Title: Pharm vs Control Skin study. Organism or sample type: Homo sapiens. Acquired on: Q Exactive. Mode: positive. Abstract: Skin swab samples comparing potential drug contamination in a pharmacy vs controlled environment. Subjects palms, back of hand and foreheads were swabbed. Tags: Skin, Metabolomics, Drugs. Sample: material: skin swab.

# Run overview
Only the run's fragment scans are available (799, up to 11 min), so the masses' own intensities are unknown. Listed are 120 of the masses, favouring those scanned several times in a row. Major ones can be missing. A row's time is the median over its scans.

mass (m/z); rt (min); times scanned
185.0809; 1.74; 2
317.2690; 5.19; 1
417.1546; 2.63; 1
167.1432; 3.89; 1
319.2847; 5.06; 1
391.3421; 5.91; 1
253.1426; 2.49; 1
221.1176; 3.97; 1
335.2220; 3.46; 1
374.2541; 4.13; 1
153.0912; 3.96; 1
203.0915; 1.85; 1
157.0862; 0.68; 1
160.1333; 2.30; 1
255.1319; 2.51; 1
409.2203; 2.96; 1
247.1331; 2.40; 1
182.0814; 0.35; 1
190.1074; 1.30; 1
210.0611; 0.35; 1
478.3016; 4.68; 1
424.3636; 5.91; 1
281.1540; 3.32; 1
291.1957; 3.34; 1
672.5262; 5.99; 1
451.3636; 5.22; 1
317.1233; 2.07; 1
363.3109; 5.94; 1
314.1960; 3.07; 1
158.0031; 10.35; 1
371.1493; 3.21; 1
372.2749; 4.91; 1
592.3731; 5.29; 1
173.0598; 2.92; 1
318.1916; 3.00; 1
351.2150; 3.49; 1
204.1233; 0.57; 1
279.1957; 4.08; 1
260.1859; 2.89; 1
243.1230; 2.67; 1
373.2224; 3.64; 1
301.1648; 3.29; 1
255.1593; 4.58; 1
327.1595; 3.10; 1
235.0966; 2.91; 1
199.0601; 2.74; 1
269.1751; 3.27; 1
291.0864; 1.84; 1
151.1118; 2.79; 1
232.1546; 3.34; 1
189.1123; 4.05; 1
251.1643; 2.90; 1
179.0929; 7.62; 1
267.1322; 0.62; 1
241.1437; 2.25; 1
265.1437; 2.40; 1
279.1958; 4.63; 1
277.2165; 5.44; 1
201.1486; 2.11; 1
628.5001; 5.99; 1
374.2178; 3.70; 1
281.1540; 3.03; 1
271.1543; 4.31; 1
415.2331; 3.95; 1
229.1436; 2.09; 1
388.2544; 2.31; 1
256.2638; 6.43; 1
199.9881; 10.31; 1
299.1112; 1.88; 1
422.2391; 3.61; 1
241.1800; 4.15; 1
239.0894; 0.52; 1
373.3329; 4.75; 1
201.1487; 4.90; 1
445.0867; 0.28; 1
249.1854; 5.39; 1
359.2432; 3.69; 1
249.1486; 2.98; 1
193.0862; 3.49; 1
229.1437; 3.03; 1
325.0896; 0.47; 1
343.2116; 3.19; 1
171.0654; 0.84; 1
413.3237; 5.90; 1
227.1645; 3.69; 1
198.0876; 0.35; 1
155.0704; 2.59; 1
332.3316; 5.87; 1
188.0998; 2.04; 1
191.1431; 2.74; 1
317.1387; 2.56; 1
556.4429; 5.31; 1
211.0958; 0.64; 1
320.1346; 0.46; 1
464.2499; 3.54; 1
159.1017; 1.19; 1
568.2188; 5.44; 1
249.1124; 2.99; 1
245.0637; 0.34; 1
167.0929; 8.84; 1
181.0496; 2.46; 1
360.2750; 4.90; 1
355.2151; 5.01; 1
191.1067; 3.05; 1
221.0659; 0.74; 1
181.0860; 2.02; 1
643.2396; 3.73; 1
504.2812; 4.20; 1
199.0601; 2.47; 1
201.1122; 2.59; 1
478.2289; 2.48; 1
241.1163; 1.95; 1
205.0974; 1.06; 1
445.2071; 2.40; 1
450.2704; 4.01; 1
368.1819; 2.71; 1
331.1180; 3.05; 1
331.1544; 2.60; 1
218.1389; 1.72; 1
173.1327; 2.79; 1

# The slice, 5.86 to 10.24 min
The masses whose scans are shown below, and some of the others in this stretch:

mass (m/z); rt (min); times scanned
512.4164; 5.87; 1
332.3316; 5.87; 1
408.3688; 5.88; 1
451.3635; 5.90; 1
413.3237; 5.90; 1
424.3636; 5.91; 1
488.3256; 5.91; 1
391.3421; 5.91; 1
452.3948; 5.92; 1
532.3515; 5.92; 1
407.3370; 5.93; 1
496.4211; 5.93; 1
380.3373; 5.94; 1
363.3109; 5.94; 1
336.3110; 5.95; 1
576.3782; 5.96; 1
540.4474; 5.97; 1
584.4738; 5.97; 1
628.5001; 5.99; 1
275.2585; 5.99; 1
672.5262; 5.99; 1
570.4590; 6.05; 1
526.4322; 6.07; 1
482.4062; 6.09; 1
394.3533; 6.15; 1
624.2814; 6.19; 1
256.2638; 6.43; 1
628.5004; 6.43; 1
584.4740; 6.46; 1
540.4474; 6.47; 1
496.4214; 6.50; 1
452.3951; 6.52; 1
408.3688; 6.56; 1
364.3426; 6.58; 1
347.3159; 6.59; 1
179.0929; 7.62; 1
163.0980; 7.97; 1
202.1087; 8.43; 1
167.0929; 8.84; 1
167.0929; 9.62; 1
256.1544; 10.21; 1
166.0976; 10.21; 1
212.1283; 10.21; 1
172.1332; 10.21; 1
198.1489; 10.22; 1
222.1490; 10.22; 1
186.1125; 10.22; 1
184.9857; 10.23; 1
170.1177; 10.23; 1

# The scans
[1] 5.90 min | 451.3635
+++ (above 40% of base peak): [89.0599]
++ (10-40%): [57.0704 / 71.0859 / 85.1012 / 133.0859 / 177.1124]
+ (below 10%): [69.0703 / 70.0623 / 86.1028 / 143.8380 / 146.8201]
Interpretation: [M+H]+ of C24H50O7; a weak lead is Hexaethylene glycol monododecyl ether, CCCCCCCCCCCCOCCOCCOCCOCCOCCOCCO or something close to it. (p = 0.55).
Peak assignments:
- m/z 85.1012 C6H13+
- m/z 71.0859 C5H11+
- m/z 69.0703 C5H9+
- m/z 57.0704 C4H9+

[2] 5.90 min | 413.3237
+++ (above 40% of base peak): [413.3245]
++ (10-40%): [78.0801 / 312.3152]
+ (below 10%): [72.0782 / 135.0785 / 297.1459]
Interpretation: Ion formula C22H46NaO5+; adduct and structure open. Another ion of the same compound would help confirm this.

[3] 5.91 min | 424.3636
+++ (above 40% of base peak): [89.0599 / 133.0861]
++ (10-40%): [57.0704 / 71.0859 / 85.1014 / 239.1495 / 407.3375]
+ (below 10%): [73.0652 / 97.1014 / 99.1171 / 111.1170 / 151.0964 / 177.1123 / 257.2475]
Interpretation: [M+NH4]+ of C22H46O6; a weak lead is Laureth-5, CCCCCCCCCCCCOCCOCCOCCOCCOCCO or something close to it. (p = 0.69). Class: Organooxygen compounds.
Peak assignments:
- m/z 407.3375 C22H47O6+ (loss of NH3)
- m/z 239.1495 C10H23O6+
- m/z 85.1014 C6H13+
- m/z 71.0859 C5H11+
- m/z 57.0704 C4H9+

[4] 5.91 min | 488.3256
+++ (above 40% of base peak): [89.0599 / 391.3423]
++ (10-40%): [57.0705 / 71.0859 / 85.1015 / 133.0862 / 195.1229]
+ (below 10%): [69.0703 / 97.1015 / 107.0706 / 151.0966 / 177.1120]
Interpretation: [M+NH4]+ of C22H46O8S; probably CCCCCCCCCCCCCCOCCOCCOCCOCCOS(=O)(=O)O or a near isomer. (p = 0.73).
Peak assignments:
- m/z 391.3423 C22H47O5+ (loss of H3NO3S)
- m/z 195.1229 C8H19O5+
- m/z 177.1120 C8H17O4+
- m/z 151.0966 C6H15O4+
- m/z 133.0862 C6H13O3+
- m/z 97.1015 C7H13+
- m/z 89.0599 C4H9O2+
- m/z 85.1015 C6H13+
- m/z 71.0859 C5H11+
- m/z 57.0705 C4H9+

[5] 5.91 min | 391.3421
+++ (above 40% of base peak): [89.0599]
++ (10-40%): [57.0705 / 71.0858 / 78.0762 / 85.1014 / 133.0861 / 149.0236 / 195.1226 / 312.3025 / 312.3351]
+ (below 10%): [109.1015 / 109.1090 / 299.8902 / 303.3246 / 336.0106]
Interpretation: [M+H]+ of C22H46O5; a weak lead is 2-[2-[2-(2-tetradecoxyethoxy)ethoxy]ethoxy]ethanol, CCCCCCCCCCCCCCOCCOCCOCCOCCO or something close to it. (p = 0.62).
Peak assignments:
- m/z 195.1226 C8H19O5+
- m/z 109.1015 C8H13+
- m/z 85.1014 C6H13+
- m/z 71.0858 C5H11+
- m/z 57.0705 C4H9+

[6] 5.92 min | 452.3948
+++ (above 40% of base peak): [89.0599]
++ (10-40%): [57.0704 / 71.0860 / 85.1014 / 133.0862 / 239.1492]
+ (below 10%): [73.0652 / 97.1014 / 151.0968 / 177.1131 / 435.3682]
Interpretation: [M+NH4]+ of C24H50O6; a weak lead is CCCCCCCCCCCCCCOCCOCCOCCOCCOCCO or something close to it. (p = 0.55).
Peak assignments:
- m/z 435.3682 C24H51O6+ (loss of NH3)
- m/z 239.1492 C10H23O6+
- m/z 97.1014 C7H13+
- m/z 85.1014 C6H13+
- m/z 73.0652 C4H9O+
- m/z 71.0860 C5H11+
- m/z 57.0704 C4H9+

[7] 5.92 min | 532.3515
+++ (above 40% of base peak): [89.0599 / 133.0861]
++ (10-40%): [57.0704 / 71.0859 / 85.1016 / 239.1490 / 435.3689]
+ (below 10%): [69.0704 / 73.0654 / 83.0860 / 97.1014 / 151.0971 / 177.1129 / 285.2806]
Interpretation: [M+NH4]+ of C24H50O9S; a weak lead is CCCCCCCCCCCCCCOCCOCCOCCOCCOCCOS(=O)(=O)O or something close to it. (p = 0.69). Class: Organic sulfuric acids and derivatives.
Peak assignments:
- m/z 435.3689 C24H51O6+ (loss of H3NO3S)
- m/z 239.1490 C10H23O6+
- m/z 177.1129 C8H17O4+
- m/z 151.0971 C6H15O4+
- m/z 133.0861 C6H13O3+
- m/z 89.0599 C4H9O2+
- m/z 85.1016 C6H13+
- m/z 83.0860 C6H11+
- m/z 71.0859 C5H11+
- m/z 69.0704 C5H9+
- m/z 57.0704 C4H9+

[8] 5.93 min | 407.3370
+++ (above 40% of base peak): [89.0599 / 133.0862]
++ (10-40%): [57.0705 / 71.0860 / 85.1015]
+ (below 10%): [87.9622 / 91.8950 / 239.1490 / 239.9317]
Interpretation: Comes out with scan 3, and together they fit one molecule, C22H46O6, as [M+NH4]+ there and [M+H]+ here. [M+H]+ of C22H46O6; probably Laureth-5, CCCCCCCCCCCCOCCOCCOCCOCCOCCO or a near isomer. (p = 0.88).
Peak assignments:
- m/z 239.1490 C10H23O6+
- m/z 85.1015 C6H13+
- m/z 71.0860 C5H11+
- m/z 57.0705 C4H9+

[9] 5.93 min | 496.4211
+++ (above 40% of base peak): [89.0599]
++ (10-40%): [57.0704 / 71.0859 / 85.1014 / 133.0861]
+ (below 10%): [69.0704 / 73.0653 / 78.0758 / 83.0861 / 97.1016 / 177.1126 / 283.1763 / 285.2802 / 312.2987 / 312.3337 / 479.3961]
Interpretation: [M+NH4]+ of C26H54O7; a weak lead is 3,6,9,12,15,18-Hexaoxadotriacontan-1-ol, CCCCCCCCCCCCCCOCCOCCOCCOCCOCCOCCO or something close to it. (p = 0.58).
Peak assignments:
- m/z 479.3961 C26H55O7+ (loss of NH3)
- m/z 283.1763 C12H27O7+
- m/z 97.1016 C7H13+
- m/z 85.1014 C6H13+
- m/z 83.0861 C6H11+
- m/z 73.0653 C4H9O+
- m/z 71.0859 C5H11+
- m/z 57.0704 C4H9+

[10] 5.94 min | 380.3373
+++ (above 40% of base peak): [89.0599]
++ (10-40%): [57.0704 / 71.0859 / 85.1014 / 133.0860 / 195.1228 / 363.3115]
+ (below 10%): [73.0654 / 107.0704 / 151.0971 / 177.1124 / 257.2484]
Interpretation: [M+NH4]+ of C20H42O5; probably 3,6,9,12-Tetraoxatetracosan-1-ol, CCCCCCCCCCCCOCCOCCOCCOCCO or a near isomer. (p = 0.80).
Peak assignments:
- m/z 363.3115 C20H43O5+ (loss of NH3)
- m/z 195.1228 C8H19O5+
- m/z 151.0971 C6H15O4+
- m/z 107.0704 C4H11O3+
- m/z 85.1014 C6H13+
- m/z 71.0859 C5H11+
- m/z 57.0704 C4H9+

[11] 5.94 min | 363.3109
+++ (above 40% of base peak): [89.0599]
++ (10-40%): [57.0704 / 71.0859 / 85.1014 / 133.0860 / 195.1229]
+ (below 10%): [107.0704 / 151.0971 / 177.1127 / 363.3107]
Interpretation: Comes out with scan 10, and together they fit one molecule, C20H42O5, as [M+NH4]+ there and [M+H]+ here. [M+H]+, C20H42O5, CCCCCCCCCCCCOCCOCCOCCOCCO, 3,6,9,12-Tetraoxatetracosan-1-ol [level 2] The spectrum does not place double bonds or branches.
Peak assignments:
- m/z 363.3107 C20H43O5+ precursor
- m/z 195.1229 C8H19O5+
- m/z 151.0971 C6H15O4+
- m/z 107.0704 C4H11O3+
- m/z 85.1014 C6H13+
- m/z 71.0859 C5H11+
- m/z 57.0704 C4H9+

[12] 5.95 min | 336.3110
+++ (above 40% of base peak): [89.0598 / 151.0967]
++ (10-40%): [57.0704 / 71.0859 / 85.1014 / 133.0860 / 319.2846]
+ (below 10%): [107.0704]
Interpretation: Triethylene Glycol Monododecyl Ether, CCCCCCCCCCCCOCCOCCOCCO or a close isomer (C18H38O4, [M+NH4]+). (p = 0.93).
Candidates for C18H38O4 [M+NH4]+, with the chance of each:
- Triethylene Glycol Monododecyl Ether, CCCCCCCCCCCCOCCOCCOCCO: 39%
- 2-[2-[2-(10-methylundecoxy)ethoxy]ethoxy]ethanol, CC(C)CCCCCCCCCOCCOCCOCCO: 6%
- 2-[2-[2-(3-methylundecoxy)ethoxy]ethoxy]ethanol, CCCCCCCCC(C)CCOCCOCCOCCO: 5%
- 2-[2-[2-(9-methylundecoxy)ethoxy]ethoxy]ethanol, CCC(C)CCCCCCCCOCCOCCOCCO: 4%
- 2-[2-[2-(5-methylundecoxy)ethoxy]ethoxy]ethanol, CCCCCCC(C)CCCCOCCOCCOCCO: 3%
- other: 43%
Peak assignments:
- m/z 319.2846 C18H39O4+ (loss of NH3)
- m/z 151.0967 C6H15O4+
- m/z 107.0704 C4H11O3+
- m/z 85.1014 C6H13+
- m/z 71.0859 C5H11+
- m/z 57.0704 C4H9+

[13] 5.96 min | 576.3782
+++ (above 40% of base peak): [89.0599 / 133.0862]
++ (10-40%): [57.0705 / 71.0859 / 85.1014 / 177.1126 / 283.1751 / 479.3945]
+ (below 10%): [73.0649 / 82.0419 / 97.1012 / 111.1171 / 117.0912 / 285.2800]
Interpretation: [M+NH4]+ of C26H54O10S; a weak lead is CCCCCCCCCCCCCCOCCOCCOCCOCCOCCOCCOS(=O)(=O)O or something close to it. (p = 0.59).
Peak assignments:
- m/z 479.3945 C26H55O7+ (loss of H3NO3S)
- m/z 285.2800 C18H37O2+
- m/z 283.1751 C12H27O7+
- m/z 177.1126 C8H17O4+
- m/z 133.0862 C6H13O3+
- m/z 117.0912 C6H13O2+
- m/z 111.1171 C8H15+
- m/z 97.1012 C7H13+
- m/z 89.0599 C4H9O2+
- m/z 85.1014 C6H13+
- m/z 73.0649 C4H9O+
- m/z 71.0859 C5H11+
- m/z 57.0705 C4H9+

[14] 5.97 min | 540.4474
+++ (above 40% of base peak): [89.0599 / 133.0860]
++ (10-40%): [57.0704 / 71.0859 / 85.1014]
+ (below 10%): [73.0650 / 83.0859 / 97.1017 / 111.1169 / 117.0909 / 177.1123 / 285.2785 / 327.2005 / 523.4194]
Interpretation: [M+NH4]+ of C28H58O8; a weak lead is CCCCCCCCCCCCCCOCCOCCOCCOCCOCCOCCOCCO or something close to it. (p = 0.52). Class: Organooxygen compounds.
Candidates for C28H58O8 [M+NH4]+, with the chance of each:
- CCCCCCCCCCCCCCOCCOCCOCCOCCOCCOCCOCCO: 36%
- other: 64%
Peak assignments:
- m/z 285.2785 C18H37O2+
- m/z 117.0909 C6H13O2+
- m/z 97.1017 C7H13+
- m/z 85.1014 C6H13+
- m/z 83.0859 C6H11+
- m/z 73.0650 C4H9O+
- m/z 71.0859 C5H11+
- m/z 57.0704 C4H9+

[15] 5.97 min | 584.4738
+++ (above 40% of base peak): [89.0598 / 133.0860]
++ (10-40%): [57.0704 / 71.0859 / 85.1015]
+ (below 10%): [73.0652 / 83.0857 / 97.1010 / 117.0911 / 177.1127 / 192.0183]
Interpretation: [M+NH4]+ of C30H62O9; a weak lead is CCCCCCCCCCCCCCOCCOCCOCCOCCOCCOCCOCCOCCO or something close to it. (p = 0.61).
Peak assignments:
- m/z 177.1127 C8H17O4+
- m/z 133.0860 C6H13O3+
- m/z 97.1010 C7H13+
- m/z 89.0598 C4H9O2+
- m/z 85.1015 C6H13+
- m/z 83.0857 C6H11+
- m/z 73.0652 C4H9O+
- m/z 71.0859 C5H11+
- m/z 57.0704 C4H9+

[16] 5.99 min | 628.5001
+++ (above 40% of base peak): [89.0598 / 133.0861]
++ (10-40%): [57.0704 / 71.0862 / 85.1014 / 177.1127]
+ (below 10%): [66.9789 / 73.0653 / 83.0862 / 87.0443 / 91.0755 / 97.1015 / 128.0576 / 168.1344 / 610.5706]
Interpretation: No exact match. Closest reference: Polidocanol, CCCCCCCCCCCCOCCOCCOCCOCCOCCOCCOCCOCCOCCO ([M+NH4]+ 600.4681), shifted by +28.0313 (+C2H4). Likely C32H66O10, observed as [M+NH4]+. Probably C2H4 more (chain two carbons longer, or two methyls); the site is not known. The link is tentative.
Peak assignments:
- m/z 177.1127 C8H17O4+
- m/z 133.0861 C6H13O3+
- m/z 97.1015 C7H13+
- m/z 91.0755 C4H11O2+
- m/z 89.0598 C4H9O2+
- m/z 87.0443 C4H7O2+
- m/z 85.1014 C6H13+
- m/z 83.0862 C6H11+
- m/z 73.0653 C4H9O+
- m/z 71.0862 C5H11+
- m/z 57.0704 C4H9+

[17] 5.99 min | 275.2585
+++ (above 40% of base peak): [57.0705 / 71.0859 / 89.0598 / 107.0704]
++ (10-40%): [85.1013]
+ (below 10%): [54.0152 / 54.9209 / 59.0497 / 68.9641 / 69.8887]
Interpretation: Likely formula C16H34O3 ([M+H]+, ion C16H35O3+). (p = 0.98). Class: Organooxygen compounds.
Candidates for C16H34O3 [M+H]+, with the chance of each:
- 2-(2-dodecoxyethoxy)ethanol, CCCCCCCCCCCCOCCOCCO: 52%
- other: 48%
Peak assignments:
- m/z 107.0704 C4H11O3+
- m/z 85.1013 C6H13+
- m/z 71.0859 C5H11+
- m/z 59.0497 C3H7O+
- m/z 57.0705 C4H9+

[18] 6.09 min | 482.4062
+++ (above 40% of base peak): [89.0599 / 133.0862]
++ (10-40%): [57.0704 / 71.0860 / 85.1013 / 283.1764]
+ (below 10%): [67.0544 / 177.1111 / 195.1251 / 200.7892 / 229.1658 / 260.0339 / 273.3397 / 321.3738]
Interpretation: Likely formula C25H52O7 ([M+NH4]+, ion C25H56NO7+). (p = 0.96).
Peak assignments:
- m/z 283.1764 C12H27O7+
- m/z 85.1013 C6H13+
- m/z 71.0860 C5H11+
- m/z 67.0544 C5H7+
- m/z 57.0704 C4H9+

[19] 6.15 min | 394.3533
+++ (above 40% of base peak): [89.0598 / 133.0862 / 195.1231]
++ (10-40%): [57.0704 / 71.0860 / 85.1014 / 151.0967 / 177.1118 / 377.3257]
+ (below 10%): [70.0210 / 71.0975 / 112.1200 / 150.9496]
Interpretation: Likely formula C21H44O5 ([M+NH4]+, ion C21H48NO5+). (p = 0.98).
Peak assignments:
- m/z 377.3257 C21H45O5+ (loss of NH3)
- m/z 195.1231 C8H19O5+
- m/z 151.0967 C6H15O4+
- m/z 85.1014 C6H13+
- m/z 71.0860 C5H11+
- m/z 57.0704 C4H9+

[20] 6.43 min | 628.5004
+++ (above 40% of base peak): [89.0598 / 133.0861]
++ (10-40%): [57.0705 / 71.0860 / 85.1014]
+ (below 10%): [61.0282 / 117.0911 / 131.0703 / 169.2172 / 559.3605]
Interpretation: Likely formula C32H66O10 ([M+NH4]+, ion C32H70NO10+). (p = 0.94).
Candidates for C32H66O10 [M+NH4]+, with the chance of each:
- CCCCCCCCCCCCCCOCCOCCOCCOCCOCCOCCOCCOCCOCCO: 50%
- other: 50%
Peak assignments:
- m/z 133.0861 C6H13O3+
- m/z 131.0703 C6H11O3+
- m/z 117.0911 C6H13O2+
- m/z 89.0598 C4H9O2+
- m/z 85.1014 C6H13+
- m/z 71.0860 C5H11+
- m/z 61.0282 C2H5O2+
- m/z 57.0705 C4H9+

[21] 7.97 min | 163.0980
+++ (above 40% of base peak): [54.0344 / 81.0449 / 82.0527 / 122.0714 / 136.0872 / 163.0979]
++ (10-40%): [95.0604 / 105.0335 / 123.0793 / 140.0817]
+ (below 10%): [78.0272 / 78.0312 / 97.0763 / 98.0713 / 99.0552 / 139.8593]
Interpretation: Ion formula C8H11N4+; adduct and structure open. (p = 1.00).
Peak assignments:
- m/z 163.0979 C8H11N4+ precursor
- m/z 136.0872 C7H10N3+ (loss of HCN)
- m/z 122.0714 C6H8N3+ (loss of C2H3N)
- m/z 98.0713 C4H8N3+ (loss of C4H3N)
- m/z 97.0763 C5H9N2+ (loss of C3H2N2)
- m/z 95.0604 C5H7N2+ (loss of C3H4N2)
- m/z 81.0449 C4H5N2+ (loss of C4H6N2)
- m/z 54.0344 C3H4N+

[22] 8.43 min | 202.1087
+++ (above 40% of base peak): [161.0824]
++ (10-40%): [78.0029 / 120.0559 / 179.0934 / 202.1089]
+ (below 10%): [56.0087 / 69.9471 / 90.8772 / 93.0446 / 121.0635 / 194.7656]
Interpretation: Ion formula C10H12N5+; adduct and structure open. (p = 1.00).
Peak assignments:
- m/z 202.1089 C10H12N5+ precursor
- m/z 161.0824 C8H9N4+ (loss of C2H3N)
- m/z 120.0559 C6H6N3+ (loss of C4H6N2)
- m/z 93.0446 C5H5N2+

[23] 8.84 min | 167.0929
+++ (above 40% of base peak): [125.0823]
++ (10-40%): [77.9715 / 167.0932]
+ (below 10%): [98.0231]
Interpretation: Likely formula C7H10N4O ([M+H]+, ion C7H11N4O+). (p = 0.95).
Candidates for C7H10N4O [M+H]+, with the chance of each:
- CC(=O)Nc1ncc(C)c(N)n1 (in silico): 12%
- CC(=O)Nc1nnc(C)c(C)n1 (in silico): 7%
- other: 81%
Peak assignments:
- m/z 167.0932 C7H11N4O+ precursor
- m/z 125.0823 C5H9N4+ (loss of C2H2O)

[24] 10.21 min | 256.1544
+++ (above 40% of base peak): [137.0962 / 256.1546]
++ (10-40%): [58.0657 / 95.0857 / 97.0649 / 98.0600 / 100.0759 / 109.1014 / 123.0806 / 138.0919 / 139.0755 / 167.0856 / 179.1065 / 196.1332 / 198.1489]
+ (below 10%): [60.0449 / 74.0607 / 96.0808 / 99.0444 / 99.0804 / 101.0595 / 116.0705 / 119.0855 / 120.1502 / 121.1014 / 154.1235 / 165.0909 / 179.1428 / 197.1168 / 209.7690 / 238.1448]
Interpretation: Best ion formula, uncertain: C13H22NO4+. (p = 0.81).
Peak assignments:
- m/z 256.1546 C13H22NO4+ precursor
- m/z 238.1448 C13H20NO3+ (loss of H2O)
- m/z 198.1489 C11H20NO2+ (loss of C2H2O2)
- m/z 197.1168 C11H17O3+ (loss of C2H5NO)
- m/z 196.1332 C11H18NO2+ (loss of C2H4O2)
- m/z 179.1428 C12H19O+ (loss of CH3NO3)
- m/z 179.1065 C11H15O2+ (loss of C2H7NO2)
- m/z 167.0856 C13H11+
- m/z 165.0909 C10H13O2+ (loss of C3H9NO2)
- m/z 154.1235 C9H16NO+
- m/z 139.0755 C8H11O2+
- m/z 138.0919 C8H12NO+
- m/z 137.0962 C9H13O+
- m/z 121.1014 C9H13+
- m/z 119.0855 C9H11+
- m/z 116.0705 C5H10NO2+
- m/z 109.1014 C8H13+
- m/z 101.0595 C5H9O2+
- m/z 100.0759 C5H10NO+
- m/z 99.0804 C6H11O+
- m/z 99.0444 C5H7O2+
- m/z 98.0600 C5H8NO+
- m/z 97.0649 C6H9O+
- m/z 96.0808 C6H10N+
- m/z 95.0857 C7H11+
- m/z 74.0607 C3H8NO+
- m/z 60.0449 C2H6NO+
- m/z 58.0657 C3H8N+

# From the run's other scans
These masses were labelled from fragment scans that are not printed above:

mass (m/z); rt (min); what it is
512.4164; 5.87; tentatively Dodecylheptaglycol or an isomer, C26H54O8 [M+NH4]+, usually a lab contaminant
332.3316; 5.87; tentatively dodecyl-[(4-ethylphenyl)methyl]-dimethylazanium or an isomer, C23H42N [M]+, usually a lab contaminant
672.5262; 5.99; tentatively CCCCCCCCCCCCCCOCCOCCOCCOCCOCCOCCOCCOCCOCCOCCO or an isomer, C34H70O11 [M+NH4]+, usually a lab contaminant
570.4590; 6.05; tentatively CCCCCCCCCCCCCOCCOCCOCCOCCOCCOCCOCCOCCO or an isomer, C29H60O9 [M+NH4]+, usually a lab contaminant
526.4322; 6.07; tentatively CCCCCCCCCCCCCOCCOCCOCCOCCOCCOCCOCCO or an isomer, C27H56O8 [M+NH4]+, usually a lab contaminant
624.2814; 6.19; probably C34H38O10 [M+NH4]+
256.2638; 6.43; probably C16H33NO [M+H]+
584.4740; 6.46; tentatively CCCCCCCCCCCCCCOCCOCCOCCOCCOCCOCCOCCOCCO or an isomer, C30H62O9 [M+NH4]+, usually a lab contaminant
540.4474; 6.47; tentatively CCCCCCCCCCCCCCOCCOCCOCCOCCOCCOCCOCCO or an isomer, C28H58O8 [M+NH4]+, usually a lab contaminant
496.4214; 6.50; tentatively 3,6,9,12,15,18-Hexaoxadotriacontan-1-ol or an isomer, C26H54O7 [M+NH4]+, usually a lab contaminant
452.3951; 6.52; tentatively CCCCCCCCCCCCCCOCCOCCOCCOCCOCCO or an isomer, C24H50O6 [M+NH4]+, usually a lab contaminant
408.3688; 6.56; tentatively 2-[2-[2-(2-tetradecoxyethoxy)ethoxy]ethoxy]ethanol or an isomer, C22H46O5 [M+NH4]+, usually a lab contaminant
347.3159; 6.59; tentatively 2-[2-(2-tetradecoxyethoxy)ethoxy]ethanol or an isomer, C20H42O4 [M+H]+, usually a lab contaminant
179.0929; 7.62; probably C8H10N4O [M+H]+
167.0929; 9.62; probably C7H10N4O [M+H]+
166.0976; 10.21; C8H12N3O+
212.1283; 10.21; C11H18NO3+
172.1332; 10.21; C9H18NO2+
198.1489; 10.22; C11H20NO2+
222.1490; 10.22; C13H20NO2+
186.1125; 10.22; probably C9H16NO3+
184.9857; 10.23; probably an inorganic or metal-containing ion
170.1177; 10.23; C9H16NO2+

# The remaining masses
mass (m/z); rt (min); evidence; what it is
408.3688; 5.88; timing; probably [M+NH4]+ of the molecule that gives 391.3421 (C22H46O5), usually a lab contaminant
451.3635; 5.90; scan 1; tentatively Hexaethylene glycol monododecyl ether or an isomer, C24H50O7 [M+H]+, usually a lab contaminant
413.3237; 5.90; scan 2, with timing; probably [M+Na]+ of the molecule that gives 391.3421 (C22H46O5), usually a lab contaminant
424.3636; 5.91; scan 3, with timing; probably [M+NH4]+ of the molecule that gives 407.3370 (likely Laureth-5 or an isomer), usually a lab contaminant
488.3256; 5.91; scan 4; likely CCCCCCCCCCCCCCOCCOCCOCCOCCOS(=O)(=O)O or an isomer, C22H46O8S [M+NH4]+, usually a lab contaminant
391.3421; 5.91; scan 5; tentatively 2-[2-[2-(2-tetradecoxyethoxy)ethoxy]ethoxy]ethanol or an isomer, C22H46O5 [M+H]+, usually a lab contaminant
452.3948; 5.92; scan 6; tentatively CCCCCCCCCCCCCCOCCOCCOCCOCCOCCO or an isomer, C24H50O6 [M+NH4]+, usually a lab contaminant
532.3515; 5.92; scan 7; tentatively CCCCCCCCCCCCCCOCCOCCOCCOCCOCCOS(=O)(=O)O or an isomer, C24H50O9S [M+NH4]+, usually a lab contaminant
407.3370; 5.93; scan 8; likely Laureth-5 or an isomer, C22H46O6 [M+H]+, usually a lab contaminant
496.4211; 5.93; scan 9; tentatively 3,6,9,12,15,18-Hexaoxadotriacontan-1-ol or an isomer, C26H54O7 [M+NH4]+, usually a lab contaminant
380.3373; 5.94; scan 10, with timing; probably [M+NH4]+ of the molecule that gives 363.3109 (putatively 3,6,9,12-Tetraoxatetracosan-1-ol or an isomer), usually a lab contaminant
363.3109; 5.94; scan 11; putatively 3,6,9,12-Tetraoxatetracosan-1-ol or an isomer, C20H42O5 [M+H]+, usually a lab contaminant
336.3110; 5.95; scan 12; Triethylene Glycol Monododecyl Ether or an isomer, C18H38O4 [M+NH4]+, usually a lab contaminant
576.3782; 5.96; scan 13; tentatively CCCCCCCCCCCCCCOCCOCCOCCOCCOCCOCCOS(=O)(=O)O or an isomer, C26H54O10S [M+NH4]+, usually a lab contaminant
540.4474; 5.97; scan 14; tentatively CCCCCCCCCCCCCCOCCOCCOCCOCCOCCOCCOCCO or an isomer, C28H58O8 [M+NH4]+, usually a lab contaminant
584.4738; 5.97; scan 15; tentatively CCCCCCCCCCCCCCOCCOCCOCCOCCOCCOCCOCCOCCO or an isomer, C30H62O9 [M+NH4]+, usually a lab contaminant
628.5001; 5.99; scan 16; probably C32H66O10 [M+NH4]+, in a PEG-type series, so probably a contaminant
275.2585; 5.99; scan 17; probably C16H34O3 [M+H]+
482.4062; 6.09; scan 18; probably C25H52O7 [M+NH4]+
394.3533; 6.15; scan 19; probably C21H44O5 [M+NH4]+
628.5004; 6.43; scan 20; probably C32H66O10 [M+NH4]+, in a PEG-type series, so probably a contaminant
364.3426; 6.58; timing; probably [M+NH4]+ of the molecule that gives 347.3159 (tentatively 2-[2-(2-tetradecoxyethoxy)ethoxy]ethanol or an isomer), usually a lab contaminant
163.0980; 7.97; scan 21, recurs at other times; C8H11N4+ (perhaps background, or a peak's tail)
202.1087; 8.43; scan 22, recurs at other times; C10H12N5+ (perhaps background, or a peak's tail)
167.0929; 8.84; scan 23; probably C7H10N4O [M+H]+
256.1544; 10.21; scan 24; tentatively C13H22NO4+

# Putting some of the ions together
- At 5.91 min, 3 masses probably come from one molecule, tentatively 2-[2-[2-(2-tetradecoxyethoxy)ethoxy]ethoxy]ethanol or an isomer (C22H46O5), usually a lab contaminant: 391.3421 [M+H]+, 413.3237 [M+Na]+ and 408.3688 [M+NH4]+.
- At 5.93 min, 2 masses probably come from one molecule, likely Laureth-5 or an isomer (C22H46O6), usually a lab contaminant: 407.3370 [M+H]+ and 424.3636 [M+NH4]+.
- At 5.94 min, 2 masses probably come from one molecule, putatively 3,6,9,12-Tetraoxatetracosan-1-ol or an isomer (C20H42O5), usually a lab contaminant: 363.3109 [M+H]+ and 380.3373 [M+NH4]+.
- At 6.59 min, 2 masses probably come from one molecule, tentatively 2-[2-(2-tetradecoxyethoxy)ethoxy]ethanol or an isomer (C20H42O4), usually a lab contaminant: 347.3159 [M+H]+ and 364.3426 [M+NH4]+.